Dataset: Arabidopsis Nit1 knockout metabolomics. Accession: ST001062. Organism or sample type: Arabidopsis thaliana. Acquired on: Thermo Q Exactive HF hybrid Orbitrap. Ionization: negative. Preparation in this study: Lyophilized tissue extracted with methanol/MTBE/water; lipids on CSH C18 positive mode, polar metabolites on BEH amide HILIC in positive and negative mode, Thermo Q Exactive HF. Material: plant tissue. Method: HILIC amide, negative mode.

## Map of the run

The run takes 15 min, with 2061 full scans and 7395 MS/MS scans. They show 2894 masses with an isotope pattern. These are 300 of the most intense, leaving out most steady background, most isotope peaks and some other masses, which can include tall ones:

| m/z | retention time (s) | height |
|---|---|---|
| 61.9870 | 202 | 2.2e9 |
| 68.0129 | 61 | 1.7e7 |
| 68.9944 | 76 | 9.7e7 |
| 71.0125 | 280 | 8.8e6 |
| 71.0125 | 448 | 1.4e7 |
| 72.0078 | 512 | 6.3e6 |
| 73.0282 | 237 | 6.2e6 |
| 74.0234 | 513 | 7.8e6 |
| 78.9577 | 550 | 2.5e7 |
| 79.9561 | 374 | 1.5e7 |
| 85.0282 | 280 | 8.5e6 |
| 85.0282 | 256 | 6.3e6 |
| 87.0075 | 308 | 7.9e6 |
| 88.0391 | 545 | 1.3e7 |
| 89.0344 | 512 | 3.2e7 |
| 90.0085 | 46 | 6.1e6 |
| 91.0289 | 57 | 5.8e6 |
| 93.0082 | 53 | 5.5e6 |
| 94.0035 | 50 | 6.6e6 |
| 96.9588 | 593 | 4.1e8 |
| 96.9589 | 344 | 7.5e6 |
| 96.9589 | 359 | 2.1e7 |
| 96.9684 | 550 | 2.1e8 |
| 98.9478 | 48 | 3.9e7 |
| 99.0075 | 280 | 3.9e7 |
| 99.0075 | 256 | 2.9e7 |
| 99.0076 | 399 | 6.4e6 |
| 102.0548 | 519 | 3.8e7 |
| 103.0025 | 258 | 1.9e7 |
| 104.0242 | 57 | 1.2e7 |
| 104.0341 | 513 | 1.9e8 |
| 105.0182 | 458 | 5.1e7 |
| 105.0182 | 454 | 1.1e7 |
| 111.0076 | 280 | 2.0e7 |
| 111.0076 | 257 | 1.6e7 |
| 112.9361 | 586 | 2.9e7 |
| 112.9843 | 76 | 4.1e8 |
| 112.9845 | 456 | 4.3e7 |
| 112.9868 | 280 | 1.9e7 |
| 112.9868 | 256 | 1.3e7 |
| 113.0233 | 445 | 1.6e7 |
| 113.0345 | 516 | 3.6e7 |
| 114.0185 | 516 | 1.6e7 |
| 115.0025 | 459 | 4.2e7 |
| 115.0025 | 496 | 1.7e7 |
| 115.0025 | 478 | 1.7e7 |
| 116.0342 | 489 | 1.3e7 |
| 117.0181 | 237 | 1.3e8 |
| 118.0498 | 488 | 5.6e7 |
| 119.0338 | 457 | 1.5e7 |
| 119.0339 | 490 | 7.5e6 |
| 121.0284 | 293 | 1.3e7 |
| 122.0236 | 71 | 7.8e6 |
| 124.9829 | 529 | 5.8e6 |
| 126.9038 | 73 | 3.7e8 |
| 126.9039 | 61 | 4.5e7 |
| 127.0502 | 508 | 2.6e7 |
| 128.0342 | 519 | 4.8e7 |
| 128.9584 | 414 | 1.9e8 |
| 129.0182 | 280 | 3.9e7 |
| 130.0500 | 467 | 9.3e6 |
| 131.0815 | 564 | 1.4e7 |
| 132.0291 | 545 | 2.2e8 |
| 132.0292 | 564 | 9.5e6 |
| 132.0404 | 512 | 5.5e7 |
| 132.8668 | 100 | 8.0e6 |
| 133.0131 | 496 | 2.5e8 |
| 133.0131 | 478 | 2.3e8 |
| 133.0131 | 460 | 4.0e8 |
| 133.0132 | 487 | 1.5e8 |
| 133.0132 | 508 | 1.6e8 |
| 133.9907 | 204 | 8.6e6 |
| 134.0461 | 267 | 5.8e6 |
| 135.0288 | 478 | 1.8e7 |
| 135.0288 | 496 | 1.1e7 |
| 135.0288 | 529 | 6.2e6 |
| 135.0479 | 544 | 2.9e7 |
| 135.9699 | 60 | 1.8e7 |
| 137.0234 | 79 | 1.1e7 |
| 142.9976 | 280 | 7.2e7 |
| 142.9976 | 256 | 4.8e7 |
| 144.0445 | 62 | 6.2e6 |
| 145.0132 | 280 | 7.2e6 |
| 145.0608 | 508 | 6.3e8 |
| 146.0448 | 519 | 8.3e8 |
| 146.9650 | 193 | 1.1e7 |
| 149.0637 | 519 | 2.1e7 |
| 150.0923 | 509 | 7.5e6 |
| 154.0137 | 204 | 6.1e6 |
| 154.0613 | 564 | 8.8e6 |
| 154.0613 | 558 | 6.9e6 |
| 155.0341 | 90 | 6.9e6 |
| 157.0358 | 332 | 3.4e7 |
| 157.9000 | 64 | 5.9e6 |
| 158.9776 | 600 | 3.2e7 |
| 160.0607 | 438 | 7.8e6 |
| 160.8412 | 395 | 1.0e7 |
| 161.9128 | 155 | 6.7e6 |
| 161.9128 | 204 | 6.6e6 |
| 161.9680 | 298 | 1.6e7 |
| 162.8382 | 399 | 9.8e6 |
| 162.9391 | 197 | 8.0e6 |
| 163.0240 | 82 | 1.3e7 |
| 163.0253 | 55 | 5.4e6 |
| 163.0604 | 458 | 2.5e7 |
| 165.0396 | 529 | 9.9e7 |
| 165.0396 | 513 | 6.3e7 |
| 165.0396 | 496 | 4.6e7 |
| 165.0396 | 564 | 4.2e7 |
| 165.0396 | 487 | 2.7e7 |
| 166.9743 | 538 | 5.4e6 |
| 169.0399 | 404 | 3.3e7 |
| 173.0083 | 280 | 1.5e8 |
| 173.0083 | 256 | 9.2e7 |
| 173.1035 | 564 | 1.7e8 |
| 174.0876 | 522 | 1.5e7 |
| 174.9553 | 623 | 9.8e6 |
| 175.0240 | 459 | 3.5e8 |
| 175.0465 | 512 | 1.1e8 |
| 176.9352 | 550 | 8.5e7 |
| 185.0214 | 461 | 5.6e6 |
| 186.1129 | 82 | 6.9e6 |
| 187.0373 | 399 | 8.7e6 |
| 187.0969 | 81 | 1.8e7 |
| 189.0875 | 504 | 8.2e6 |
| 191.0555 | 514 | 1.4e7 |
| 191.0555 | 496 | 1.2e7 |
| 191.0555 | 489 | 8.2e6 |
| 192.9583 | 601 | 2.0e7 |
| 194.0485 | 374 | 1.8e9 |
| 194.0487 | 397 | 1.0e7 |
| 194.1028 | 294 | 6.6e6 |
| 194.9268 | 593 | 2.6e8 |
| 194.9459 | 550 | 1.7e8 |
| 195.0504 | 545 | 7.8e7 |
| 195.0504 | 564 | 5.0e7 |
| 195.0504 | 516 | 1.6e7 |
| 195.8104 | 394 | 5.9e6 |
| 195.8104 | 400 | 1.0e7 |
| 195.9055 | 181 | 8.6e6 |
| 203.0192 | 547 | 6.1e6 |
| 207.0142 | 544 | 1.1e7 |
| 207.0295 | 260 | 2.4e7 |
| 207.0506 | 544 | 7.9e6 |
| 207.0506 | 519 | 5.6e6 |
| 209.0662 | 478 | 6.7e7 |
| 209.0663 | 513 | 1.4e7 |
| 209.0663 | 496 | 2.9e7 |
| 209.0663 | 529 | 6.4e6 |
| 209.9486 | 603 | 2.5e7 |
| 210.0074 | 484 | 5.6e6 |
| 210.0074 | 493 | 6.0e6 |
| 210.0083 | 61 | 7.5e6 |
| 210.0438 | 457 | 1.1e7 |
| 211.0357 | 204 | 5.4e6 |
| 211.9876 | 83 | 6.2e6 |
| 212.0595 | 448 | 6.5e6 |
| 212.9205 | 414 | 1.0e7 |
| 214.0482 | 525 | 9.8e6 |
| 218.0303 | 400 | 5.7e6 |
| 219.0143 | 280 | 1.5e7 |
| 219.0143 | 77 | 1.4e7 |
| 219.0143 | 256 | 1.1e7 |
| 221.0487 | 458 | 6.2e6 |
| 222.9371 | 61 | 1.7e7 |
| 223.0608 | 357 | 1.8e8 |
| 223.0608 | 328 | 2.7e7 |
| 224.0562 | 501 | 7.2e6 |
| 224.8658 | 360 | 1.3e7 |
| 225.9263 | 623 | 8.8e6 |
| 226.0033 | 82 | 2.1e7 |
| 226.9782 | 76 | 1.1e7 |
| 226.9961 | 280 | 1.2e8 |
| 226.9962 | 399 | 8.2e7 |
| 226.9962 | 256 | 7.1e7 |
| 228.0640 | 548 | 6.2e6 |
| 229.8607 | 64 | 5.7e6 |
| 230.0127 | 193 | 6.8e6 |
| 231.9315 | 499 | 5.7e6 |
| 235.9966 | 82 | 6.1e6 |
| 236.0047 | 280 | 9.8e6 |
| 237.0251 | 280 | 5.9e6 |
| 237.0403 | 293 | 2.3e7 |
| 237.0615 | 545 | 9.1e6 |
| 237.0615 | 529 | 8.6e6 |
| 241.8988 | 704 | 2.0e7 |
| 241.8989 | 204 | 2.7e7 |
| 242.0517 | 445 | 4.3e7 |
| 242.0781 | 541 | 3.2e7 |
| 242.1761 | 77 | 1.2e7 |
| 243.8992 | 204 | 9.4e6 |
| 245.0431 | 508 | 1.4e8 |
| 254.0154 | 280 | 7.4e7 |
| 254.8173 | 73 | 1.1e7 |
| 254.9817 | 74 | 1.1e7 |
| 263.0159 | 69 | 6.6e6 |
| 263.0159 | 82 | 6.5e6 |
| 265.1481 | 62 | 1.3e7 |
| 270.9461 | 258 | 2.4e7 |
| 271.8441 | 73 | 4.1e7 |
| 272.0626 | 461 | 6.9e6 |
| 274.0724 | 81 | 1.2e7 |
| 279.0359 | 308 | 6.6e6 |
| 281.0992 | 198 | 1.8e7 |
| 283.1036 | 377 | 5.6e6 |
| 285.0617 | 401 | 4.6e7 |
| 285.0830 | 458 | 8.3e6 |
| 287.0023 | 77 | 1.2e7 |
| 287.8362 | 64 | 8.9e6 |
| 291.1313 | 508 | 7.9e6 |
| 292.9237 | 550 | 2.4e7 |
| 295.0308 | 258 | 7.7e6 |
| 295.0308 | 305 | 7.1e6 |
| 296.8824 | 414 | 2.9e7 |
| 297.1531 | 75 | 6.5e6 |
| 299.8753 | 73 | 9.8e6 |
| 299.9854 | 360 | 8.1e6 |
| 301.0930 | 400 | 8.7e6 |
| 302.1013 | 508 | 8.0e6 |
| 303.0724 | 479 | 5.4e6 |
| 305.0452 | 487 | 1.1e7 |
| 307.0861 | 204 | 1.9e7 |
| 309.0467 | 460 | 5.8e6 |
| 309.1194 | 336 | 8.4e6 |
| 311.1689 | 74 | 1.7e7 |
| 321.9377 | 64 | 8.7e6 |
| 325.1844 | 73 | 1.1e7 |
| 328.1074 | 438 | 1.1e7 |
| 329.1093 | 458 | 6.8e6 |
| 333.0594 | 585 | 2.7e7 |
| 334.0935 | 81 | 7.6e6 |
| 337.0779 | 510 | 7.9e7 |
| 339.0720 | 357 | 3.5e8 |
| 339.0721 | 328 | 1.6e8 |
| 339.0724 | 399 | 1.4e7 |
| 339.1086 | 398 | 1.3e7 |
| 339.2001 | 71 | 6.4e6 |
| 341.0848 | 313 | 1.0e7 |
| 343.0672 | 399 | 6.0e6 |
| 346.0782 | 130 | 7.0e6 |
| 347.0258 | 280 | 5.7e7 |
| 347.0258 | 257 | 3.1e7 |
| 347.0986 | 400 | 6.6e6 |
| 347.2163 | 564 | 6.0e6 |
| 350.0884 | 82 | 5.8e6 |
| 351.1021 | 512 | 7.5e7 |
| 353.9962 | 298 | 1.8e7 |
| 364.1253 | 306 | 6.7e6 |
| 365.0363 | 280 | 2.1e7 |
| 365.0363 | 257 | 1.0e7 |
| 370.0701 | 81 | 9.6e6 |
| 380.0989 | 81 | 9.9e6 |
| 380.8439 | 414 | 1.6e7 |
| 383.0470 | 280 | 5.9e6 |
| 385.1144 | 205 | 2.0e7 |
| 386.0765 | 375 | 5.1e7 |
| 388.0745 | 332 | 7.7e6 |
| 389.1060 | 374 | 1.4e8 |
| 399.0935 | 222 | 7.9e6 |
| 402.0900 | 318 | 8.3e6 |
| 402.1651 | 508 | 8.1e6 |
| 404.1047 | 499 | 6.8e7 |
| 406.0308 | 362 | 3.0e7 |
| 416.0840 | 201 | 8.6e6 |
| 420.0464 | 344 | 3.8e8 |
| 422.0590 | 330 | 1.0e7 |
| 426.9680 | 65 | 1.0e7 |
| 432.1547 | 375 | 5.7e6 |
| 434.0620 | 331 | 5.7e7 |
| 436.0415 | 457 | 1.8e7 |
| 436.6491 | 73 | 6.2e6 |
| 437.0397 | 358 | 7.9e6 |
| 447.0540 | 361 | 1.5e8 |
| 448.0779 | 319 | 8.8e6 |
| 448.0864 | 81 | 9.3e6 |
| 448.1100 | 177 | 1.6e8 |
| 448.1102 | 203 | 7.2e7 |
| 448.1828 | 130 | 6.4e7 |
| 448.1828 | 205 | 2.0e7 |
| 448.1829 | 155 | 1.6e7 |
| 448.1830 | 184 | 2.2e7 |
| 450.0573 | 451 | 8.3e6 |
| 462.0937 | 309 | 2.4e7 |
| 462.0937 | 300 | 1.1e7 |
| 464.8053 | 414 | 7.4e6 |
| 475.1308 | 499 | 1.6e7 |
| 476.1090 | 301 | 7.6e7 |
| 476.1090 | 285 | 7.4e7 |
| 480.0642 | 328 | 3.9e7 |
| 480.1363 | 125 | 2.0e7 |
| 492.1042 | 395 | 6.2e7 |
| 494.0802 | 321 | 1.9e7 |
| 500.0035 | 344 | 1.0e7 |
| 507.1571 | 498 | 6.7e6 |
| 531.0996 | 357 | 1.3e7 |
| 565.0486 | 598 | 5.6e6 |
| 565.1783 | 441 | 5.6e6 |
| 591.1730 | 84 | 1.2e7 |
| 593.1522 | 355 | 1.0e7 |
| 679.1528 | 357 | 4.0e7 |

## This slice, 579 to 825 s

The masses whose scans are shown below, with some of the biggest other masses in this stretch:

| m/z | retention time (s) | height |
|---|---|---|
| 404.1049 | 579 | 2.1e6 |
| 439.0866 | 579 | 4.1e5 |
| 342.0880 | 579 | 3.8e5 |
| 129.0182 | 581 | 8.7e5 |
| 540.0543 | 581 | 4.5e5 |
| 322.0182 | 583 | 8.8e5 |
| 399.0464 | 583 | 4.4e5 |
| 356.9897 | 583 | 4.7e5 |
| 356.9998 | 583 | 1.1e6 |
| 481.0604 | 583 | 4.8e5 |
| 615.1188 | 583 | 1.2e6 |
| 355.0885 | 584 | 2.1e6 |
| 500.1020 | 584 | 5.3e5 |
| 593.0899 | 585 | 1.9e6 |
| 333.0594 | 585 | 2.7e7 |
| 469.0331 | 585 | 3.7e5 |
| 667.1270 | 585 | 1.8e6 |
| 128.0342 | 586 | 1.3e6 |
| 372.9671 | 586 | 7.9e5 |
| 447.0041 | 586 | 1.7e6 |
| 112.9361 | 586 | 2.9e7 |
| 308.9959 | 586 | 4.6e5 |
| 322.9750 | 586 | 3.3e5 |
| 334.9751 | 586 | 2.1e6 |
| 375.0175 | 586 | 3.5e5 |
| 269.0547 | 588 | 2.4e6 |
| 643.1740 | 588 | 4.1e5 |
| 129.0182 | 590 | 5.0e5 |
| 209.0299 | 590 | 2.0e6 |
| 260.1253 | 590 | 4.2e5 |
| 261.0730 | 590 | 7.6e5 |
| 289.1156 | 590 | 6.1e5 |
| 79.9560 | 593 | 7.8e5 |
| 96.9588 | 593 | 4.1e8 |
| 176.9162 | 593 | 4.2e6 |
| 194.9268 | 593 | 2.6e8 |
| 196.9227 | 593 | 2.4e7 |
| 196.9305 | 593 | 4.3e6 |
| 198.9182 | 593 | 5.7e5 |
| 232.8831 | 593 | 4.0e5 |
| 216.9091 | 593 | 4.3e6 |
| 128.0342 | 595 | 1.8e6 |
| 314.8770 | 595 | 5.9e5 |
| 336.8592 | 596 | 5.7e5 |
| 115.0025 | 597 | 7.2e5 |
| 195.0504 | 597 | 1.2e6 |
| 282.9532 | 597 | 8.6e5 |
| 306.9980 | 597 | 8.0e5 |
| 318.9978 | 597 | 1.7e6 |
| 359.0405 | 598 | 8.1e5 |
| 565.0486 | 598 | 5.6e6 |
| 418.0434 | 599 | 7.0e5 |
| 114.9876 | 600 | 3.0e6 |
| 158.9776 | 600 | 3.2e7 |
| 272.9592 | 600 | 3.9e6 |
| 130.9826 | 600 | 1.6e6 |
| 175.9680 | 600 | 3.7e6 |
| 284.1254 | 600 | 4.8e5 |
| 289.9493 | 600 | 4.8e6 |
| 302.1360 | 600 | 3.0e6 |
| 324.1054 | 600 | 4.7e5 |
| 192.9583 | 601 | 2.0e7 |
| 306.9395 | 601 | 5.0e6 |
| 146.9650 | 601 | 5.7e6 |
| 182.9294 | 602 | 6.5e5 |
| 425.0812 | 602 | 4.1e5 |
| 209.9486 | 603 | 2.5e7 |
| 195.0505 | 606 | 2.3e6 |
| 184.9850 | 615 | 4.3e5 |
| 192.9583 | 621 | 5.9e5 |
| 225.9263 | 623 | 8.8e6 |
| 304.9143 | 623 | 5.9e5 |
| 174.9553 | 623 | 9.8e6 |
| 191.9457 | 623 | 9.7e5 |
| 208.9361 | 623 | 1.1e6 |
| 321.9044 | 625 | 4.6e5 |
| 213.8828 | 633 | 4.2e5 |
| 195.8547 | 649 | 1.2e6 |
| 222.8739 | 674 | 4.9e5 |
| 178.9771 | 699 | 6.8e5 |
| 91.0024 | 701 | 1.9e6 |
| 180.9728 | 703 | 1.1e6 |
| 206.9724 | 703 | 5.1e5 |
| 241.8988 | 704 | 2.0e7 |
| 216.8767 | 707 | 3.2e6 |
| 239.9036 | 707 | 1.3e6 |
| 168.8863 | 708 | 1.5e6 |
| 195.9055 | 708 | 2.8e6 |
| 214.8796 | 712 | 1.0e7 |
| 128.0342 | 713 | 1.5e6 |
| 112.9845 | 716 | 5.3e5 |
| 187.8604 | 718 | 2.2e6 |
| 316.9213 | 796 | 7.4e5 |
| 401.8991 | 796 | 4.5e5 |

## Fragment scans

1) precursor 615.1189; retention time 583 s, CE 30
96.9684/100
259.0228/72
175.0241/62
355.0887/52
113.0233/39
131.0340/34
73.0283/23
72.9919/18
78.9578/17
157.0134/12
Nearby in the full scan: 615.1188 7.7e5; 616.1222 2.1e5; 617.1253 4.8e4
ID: By mass alone: 73.0283 C3H5O2-, 72.9919 C2HO3-. Candidate ion formulas, none certain: C18H32O21P- 0.39; C36H24O8P- 0.34.

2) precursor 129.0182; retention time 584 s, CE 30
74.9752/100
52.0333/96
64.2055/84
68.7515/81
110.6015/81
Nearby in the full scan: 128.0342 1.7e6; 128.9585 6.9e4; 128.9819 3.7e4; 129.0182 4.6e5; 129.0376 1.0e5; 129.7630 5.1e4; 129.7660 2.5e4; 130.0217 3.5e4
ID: Best ion formula, uncertain: C5H5O4-. A better scan would help confirm this. Much of the strong signal is not assigned to this ion.

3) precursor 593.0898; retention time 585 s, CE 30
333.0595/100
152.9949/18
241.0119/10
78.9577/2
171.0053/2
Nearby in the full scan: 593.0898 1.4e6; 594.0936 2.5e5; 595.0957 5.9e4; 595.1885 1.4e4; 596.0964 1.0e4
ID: Candidate ion formulas, none certain: C22H26O17P- 0.60. The first would be C22H27O17P as [M-H]-.

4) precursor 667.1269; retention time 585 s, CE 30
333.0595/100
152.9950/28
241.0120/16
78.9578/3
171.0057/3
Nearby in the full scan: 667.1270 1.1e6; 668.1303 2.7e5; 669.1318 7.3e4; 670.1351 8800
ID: Best ion formula, uncertain: C18H37O22P2-. Estimated probability 0.52.

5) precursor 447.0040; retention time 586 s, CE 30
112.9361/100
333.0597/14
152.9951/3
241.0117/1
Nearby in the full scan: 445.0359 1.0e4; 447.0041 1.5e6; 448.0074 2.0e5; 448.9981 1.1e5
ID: Reads as inorganic or metal-containing ion. Estimated probability 0.80.

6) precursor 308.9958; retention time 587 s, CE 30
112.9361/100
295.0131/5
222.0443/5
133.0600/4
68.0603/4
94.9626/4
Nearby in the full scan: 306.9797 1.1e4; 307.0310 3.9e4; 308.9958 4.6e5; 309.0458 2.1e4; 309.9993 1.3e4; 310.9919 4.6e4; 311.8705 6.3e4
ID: Candidate ion formulas, none certain: C7H9N4O6S2- 0.12.

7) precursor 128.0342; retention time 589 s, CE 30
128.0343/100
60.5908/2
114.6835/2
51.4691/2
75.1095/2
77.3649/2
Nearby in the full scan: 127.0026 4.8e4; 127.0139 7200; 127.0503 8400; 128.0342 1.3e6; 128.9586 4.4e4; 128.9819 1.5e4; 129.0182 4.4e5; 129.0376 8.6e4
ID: Best ion formula, uncertain: C5H6NO3-. A better scan would help confirm this.

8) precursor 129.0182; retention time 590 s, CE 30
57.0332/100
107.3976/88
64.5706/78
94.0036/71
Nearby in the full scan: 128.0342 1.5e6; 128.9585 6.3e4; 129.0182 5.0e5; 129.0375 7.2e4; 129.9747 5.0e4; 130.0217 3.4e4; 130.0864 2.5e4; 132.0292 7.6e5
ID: Best ion formula, uncertain: C5H5O4-. A better scan would help confirm this. Estimated probability 0.75.

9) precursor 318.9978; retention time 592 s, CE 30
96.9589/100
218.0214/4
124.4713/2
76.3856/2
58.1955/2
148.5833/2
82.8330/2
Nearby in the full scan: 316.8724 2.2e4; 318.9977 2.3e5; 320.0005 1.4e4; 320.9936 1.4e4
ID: Ion C7H11O12S-, likely [M-H]- of C7H12O12S; structure open. A better scan would help confirm this. Estimated probability 0.75.
Ranked candidates for C7H12O12S [M-H]-:
O=C(O)C(O)C(O)C(O)C(OS(=O)(=O)O)C(O)C(=O)O (in silico) (6%)
O=C(O)C(O)C(O)C(OS(=O)(=O)O)C(O)C(O)C(=O)O (in silico) (4%)
other (90%)

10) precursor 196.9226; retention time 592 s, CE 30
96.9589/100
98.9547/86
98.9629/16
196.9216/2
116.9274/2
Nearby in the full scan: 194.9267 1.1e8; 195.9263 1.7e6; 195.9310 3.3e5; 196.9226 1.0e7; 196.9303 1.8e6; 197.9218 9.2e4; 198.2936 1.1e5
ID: Reads as inorganic or metal-containing ion. Estimated probability 0.80.

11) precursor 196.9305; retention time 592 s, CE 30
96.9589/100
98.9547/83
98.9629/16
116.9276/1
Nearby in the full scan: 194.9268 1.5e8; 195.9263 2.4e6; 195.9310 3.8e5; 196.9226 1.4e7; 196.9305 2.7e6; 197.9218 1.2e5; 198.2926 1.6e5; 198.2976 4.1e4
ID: Reads as inorganic or metal-containing ion. Estimated probability 0.80. The spectrum may be mixed.

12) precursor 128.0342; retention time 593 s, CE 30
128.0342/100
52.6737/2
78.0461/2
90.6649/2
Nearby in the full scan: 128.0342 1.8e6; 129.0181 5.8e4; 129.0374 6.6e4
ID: Composition C5H6NO3-; not identified further. A better scan would help confirm this.

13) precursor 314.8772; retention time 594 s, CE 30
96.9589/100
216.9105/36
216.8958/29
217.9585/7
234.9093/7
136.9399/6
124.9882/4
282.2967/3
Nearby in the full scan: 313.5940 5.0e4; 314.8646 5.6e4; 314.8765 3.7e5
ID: Reads as inorganic or metal-containing ion. Estimated probability 0.80.

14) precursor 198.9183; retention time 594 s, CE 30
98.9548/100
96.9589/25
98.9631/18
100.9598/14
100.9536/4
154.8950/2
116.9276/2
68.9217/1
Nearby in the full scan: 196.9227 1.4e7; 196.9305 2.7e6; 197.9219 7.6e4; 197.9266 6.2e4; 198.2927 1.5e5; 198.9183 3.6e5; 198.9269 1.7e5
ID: Reads as inorganic or metal-containing ion. Estimated probability 0.80.

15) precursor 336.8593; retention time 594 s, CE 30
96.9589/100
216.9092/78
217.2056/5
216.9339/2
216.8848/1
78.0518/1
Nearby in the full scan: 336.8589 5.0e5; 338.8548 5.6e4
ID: Reads as inorganic or metal-containing ion. A better scan would help confirm this. Estimated probability 0.78.

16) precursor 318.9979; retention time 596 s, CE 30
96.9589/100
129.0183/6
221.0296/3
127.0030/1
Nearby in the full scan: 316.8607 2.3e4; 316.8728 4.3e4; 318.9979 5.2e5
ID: Fragment formulas: 129.0183 C5H5O4-, 96.9589 HO4S-. Ion C7H11O12S-, likely [M-H]- of C7H12O12S; structure open. Estimated probability 0.81.
Ranked candidates for C7H12O12S [M-H]-:
O=C(O)C(O)C(O)C(O)C(OS(=O)(=O)O)C(O)C(=O)O (in silico) (9%)
O=C(O)C(O)C(O)C(OS(=O)(=O)O)C(O)C(O)C(=O)O (in silico) (6%)
other (85%)

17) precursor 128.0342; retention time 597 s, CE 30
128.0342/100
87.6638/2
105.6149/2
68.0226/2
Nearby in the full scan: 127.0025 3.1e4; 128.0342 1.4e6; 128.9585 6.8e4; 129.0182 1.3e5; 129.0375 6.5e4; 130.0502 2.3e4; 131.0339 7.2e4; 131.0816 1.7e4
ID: Best ion formula, uncertain: C5H6NO3-. A better scan would help confirm this.

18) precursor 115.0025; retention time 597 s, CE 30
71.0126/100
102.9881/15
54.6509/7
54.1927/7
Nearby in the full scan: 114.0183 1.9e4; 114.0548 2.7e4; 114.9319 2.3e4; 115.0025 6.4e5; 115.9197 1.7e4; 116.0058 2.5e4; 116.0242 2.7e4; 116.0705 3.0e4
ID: Precursor loses CO2 to 71.0126. Ion C4H3O4-, likely [M-H]- of C4H4O4; structure open. A better scan would help confirm this. Estimated probability 0.82.
Ranked candidates for C4H4O4 [M-H]-:
Fumaric acid, O=C(O)C=CC(=O)O (30%)
other (70%)

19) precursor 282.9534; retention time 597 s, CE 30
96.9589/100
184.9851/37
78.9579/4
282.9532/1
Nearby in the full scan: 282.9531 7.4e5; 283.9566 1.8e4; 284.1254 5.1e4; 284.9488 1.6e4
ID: Reads as inorganic or metal-containing ion. Estimated probability 0.80.

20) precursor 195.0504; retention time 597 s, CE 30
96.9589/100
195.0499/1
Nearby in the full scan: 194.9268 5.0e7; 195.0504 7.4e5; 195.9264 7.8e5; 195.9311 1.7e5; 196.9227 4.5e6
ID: Composition C6H11O7-; not identified further. A better scan would help confirm this. Much of the strong signal is not assigned to this ion. The spectrum may be mixed.

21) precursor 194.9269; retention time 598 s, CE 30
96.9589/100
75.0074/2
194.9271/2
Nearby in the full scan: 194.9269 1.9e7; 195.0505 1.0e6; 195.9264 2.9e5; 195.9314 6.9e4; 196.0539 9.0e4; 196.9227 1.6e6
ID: Reads as inorganic or metal-containing ion. A better scan would help confirm this. Estimated probability 0.78.

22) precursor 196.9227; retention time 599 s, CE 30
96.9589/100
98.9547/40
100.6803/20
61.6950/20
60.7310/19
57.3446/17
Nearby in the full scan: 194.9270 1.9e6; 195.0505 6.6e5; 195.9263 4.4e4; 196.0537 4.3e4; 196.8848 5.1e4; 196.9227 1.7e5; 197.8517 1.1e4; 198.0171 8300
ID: Reads as inorganic or metal-containing ion. Estimated probability 0.80.

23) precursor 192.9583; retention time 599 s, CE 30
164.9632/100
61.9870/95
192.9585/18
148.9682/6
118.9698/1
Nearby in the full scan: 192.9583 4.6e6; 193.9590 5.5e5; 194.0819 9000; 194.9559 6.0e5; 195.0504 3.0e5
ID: Reads as inorganic or metal-containing ion. A better scan would help confirm this. Estimated probability 0.78.

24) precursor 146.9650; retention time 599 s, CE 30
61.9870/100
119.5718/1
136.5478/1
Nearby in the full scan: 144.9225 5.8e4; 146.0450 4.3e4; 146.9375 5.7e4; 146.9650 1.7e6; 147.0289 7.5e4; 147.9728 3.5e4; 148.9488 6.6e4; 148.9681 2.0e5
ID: Reads as inorganic or metal-containing ion. A better scan would help confirm this. Estimated probability 0.78.

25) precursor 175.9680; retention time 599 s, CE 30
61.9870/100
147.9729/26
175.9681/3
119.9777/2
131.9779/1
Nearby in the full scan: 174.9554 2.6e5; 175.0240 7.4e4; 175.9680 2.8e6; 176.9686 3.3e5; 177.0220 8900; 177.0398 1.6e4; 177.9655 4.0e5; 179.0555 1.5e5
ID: Reads as inorganic or metal-containing ion. Estimated probability 0.80.

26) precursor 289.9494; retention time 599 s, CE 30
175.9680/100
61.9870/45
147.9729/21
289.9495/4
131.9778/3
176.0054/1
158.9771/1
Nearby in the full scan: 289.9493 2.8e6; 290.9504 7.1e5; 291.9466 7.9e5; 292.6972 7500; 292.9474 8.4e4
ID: Reads as inorganic or metal-containing ion. Estimated probability 0.80.

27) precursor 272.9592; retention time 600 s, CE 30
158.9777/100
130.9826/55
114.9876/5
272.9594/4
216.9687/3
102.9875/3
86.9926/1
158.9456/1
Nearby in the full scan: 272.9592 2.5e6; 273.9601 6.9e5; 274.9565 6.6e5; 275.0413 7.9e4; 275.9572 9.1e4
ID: Reads as inorganic or metal-containing ion. Estimated probability 0.80.

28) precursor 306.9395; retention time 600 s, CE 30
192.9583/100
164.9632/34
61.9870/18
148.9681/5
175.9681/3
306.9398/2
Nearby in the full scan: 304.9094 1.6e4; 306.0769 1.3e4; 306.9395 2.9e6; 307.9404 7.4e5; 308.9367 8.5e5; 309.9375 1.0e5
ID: Reads as inorganic or metal-containing ion. Estimated probability 0.80.

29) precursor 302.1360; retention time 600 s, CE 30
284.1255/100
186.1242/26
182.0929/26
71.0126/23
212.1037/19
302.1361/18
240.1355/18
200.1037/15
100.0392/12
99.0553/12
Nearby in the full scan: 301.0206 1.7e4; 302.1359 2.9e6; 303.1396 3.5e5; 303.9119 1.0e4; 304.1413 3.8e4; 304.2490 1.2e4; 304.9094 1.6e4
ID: Precursor loses C8H13NO5 to 99.0553. Assigned product ions: 284.1255 C12H18N3O5-, 182.0929 C8H12N3O2-, 71.0126 C3H3O2-. [M-H]- of C12H21N3O6; best candidate, uncertain: Nicotianamine, NC(CCNC(CCN1CCC1C(=O)O)C(=O)O)C(=O)O. Estimated probability 0.54.
Ranked candidates for C12H21N3O6 [M-H]-:
Nicotianamine, NC(CCNC(CCN1CCC1C(=O)O)C(=O)O)C(=O)O (54%)
other (46%)

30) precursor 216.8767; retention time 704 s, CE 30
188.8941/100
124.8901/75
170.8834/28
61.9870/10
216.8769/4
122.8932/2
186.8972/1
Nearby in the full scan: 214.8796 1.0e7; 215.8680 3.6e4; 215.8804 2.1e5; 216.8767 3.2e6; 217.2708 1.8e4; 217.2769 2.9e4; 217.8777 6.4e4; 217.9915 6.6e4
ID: Reads as inorganic or metal-containing ion. Estimated probability 0.80.

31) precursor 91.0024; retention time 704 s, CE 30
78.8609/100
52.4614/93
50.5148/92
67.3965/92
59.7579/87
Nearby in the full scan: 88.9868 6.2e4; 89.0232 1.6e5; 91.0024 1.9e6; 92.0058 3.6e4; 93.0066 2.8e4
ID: Reads as inorganic or metal-containing ion. A better scan would help confirm this. Estimated probability 0.71.

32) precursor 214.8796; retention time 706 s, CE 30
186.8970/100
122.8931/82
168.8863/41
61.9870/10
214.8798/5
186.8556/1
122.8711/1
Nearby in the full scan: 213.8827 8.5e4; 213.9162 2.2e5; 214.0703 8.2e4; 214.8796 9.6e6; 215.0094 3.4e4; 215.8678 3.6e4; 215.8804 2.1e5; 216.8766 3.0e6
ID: Reads as inorganic or metal-containing ion. Estimated probability 0.80.

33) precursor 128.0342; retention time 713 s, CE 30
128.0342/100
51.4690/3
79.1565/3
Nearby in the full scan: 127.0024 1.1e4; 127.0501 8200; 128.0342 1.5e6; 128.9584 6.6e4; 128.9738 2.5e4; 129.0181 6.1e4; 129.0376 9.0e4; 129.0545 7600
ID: Composition C5H6NO3-; not identified further. A better scan would help confirm this.

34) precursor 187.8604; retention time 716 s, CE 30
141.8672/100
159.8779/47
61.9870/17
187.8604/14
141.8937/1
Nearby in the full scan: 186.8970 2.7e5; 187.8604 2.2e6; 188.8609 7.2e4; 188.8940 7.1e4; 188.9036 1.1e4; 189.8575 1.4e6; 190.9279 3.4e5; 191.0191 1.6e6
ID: Reads as inorganic or metal-containing ion. Estimated probability 0.80.

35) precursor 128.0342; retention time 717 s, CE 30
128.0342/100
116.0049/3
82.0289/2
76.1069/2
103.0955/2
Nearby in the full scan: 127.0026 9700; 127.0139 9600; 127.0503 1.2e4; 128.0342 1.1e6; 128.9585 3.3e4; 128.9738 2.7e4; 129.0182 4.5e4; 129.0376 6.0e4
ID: Precursor loses CH2O2 to 82.0289. Best ion formula, uncertain: C5H6NO3-.

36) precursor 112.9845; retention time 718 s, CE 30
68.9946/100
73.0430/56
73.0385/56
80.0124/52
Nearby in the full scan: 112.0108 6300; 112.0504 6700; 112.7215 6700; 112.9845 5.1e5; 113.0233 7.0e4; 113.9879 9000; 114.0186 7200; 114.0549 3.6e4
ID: Precursor loses CO2 to 68.9946. [M-H]- of C2HF3O2, probably Trifluoroacetic acid, O=C(O)C(F)(F)F. Much of the strong signal is not assigned to this ion.

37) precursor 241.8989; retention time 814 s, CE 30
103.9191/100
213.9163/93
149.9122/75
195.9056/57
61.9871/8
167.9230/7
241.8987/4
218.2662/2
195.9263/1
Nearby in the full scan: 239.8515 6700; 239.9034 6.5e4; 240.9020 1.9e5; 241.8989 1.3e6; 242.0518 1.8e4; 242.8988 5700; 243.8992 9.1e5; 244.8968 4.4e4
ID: Reads as inorganic or metal-containing ion. Estimated probability 0.80.

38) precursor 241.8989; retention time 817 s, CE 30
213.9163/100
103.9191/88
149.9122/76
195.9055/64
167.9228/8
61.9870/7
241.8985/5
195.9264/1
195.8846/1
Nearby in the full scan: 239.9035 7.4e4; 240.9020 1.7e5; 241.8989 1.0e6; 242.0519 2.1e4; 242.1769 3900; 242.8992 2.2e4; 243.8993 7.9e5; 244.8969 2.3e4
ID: Reads as inorganic or metal-containing ion. Estimated probability 0.80.

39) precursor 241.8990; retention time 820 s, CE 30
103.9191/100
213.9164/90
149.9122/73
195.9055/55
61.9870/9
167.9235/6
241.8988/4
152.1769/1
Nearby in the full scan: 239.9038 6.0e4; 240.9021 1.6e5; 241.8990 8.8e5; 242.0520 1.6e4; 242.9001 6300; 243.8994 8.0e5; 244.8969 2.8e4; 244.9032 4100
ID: Reads as inorganic or metal-containing ion. Estimated probability 0.80.

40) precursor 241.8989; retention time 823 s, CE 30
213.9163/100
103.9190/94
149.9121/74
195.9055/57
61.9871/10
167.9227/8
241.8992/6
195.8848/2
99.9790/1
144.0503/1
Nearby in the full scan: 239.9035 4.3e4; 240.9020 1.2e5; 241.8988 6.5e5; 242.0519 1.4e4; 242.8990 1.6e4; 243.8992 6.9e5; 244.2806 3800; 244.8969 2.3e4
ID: Reads as inorganic or metal-containing ion. Estimated probability 0.80.

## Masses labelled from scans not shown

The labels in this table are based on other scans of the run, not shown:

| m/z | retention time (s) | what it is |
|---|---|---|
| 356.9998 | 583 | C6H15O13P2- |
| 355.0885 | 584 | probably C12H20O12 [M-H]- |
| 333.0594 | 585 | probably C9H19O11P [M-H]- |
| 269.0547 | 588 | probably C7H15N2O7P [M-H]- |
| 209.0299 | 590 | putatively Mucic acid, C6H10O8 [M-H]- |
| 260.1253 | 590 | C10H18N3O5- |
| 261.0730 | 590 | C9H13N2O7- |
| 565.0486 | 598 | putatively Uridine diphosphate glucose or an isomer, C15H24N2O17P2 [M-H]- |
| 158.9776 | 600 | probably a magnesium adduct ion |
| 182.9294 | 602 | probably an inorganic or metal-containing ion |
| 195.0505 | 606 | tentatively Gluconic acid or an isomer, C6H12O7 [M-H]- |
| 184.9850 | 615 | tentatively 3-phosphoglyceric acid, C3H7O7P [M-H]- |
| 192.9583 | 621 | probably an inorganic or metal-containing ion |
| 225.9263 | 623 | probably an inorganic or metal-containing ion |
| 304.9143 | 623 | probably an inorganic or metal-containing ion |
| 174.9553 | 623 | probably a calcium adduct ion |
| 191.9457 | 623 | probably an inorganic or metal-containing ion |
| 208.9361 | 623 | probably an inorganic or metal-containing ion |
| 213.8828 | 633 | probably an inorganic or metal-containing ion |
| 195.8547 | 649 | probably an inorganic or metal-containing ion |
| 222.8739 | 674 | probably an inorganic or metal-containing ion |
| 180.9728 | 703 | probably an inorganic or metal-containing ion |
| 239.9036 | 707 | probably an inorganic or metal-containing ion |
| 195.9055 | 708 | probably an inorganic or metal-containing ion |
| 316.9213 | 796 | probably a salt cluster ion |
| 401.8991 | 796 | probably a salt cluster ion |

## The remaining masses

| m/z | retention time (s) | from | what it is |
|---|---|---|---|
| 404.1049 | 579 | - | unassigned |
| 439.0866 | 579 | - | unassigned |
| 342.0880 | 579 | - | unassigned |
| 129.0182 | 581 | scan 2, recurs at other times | tentatively C5H5O4- (the spectrum may be mixed) (perhaps background, or a peak's tail) |
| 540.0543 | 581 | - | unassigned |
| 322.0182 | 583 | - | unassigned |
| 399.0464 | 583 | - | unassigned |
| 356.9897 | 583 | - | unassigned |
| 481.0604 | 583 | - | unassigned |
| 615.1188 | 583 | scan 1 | unassigned |
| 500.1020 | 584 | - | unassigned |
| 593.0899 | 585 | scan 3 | unassigned |
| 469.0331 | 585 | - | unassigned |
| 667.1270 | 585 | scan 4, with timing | probably [2M-H]- of the molecule that gives 333.0594 (C9H19O11P) |
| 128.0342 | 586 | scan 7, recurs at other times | tentatively C5H6NO3- (perhaps background, or a peak's tail) |
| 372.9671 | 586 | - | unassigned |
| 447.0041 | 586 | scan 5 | probably an inorganic or metal-containing ion |
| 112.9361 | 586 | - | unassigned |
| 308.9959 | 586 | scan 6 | unassigned |
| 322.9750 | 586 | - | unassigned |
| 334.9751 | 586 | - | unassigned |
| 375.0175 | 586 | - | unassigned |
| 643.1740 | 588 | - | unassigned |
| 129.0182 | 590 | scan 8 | tentatively C5H5O4- |
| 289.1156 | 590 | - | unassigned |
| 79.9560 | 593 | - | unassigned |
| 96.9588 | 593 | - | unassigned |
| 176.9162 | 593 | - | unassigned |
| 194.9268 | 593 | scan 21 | probably an inorganic or metal-containing ion |
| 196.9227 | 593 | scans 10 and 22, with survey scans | probably an isotope peak of 194.9268 |
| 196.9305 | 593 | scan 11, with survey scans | probably an isotope peak of 194.9268 |
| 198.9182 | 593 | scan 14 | probably an inorganic or metal-containing ion |
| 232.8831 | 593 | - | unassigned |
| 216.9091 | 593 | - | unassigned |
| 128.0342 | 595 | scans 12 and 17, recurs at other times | probably C5H6NO3- (perhaps background, or a peak's tail) |
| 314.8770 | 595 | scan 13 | probably an inorganic or metal-containing ion |
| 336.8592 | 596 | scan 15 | probably an inorganic or metal-containing ion |
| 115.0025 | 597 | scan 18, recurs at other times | probably C4H4O4 [M-H]- (perhaps background, or a peak's tail) |
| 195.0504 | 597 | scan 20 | probably C6H11O7- (the spectrum may be mixed) |
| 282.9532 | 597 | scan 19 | probably an inorganic or metal-containing ion |
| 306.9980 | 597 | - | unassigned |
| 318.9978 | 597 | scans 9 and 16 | probably C7H12O12S [M-H]- |
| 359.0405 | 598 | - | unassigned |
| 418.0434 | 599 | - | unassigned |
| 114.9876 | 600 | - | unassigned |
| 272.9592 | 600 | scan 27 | probably an inorganic or metal-containing ion |
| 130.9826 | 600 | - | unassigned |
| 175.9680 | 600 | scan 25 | probably an inorganic or metal-containing ion |
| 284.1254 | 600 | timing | probably [M-H-H2O]- of the molecule that gives 302.1360 (tentatively Nicotianamine) |
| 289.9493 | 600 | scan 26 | probably an inorganic or metal-containing ion |
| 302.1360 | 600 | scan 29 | tentatively Nicotianamine, C12H21N3O6 [M-H]- |
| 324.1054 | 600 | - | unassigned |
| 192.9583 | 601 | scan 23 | probably an inorganic or metal-containing ion |
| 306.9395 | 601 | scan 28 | probably an inorganic or metal-containing ion |
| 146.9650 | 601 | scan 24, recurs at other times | probably an inorganic or metal-containing ion (perhaps background, or a peak's tail) |
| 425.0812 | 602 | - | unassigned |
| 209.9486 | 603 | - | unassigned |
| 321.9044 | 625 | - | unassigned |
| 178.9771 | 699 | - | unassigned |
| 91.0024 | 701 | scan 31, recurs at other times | probably an inorganic or metal-containing ion (perhaps background, or a peak's tail) |
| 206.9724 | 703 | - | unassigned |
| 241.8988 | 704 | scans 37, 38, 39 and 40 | probably an inorganic or metal-containing ion |
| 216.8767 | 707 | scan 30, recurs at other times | probably an inorganic or metal-containing ion (perhaps background, or a peak's tail) |
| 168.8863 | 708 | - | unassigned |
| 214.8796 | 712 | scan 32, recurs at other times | probably an inorganic or metal-containing ion (perhaps background, or a peak's tail) |
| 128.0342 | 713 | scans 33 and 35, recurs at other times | probably C5H6NO3- (perhaps background, or a peak's tail) |
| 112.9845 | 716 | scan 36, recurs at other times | likely Trifluoroacetic acid, C2HF3O2 [M-H]- (the spectrum may be mixed), usually a lab contaminant (perhaps background, or a peak's tail) |
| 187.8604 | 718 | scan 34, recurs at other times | probably an inorganic or metal-containing ion (perhaps background, or a peak's tail) |

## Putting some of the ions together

- At 585 s, 2 masses probably come from one molecule, C9H19O11P: 333.0594 [M-H]- and 667.1270 [2M-H]-.
- At 600 s, 2 masses probably come from one molecule, tentatively Nicotianamine (C12H21N3O6): 302.1360 [M-H]- and 284.1254 [M-H-H2O]-.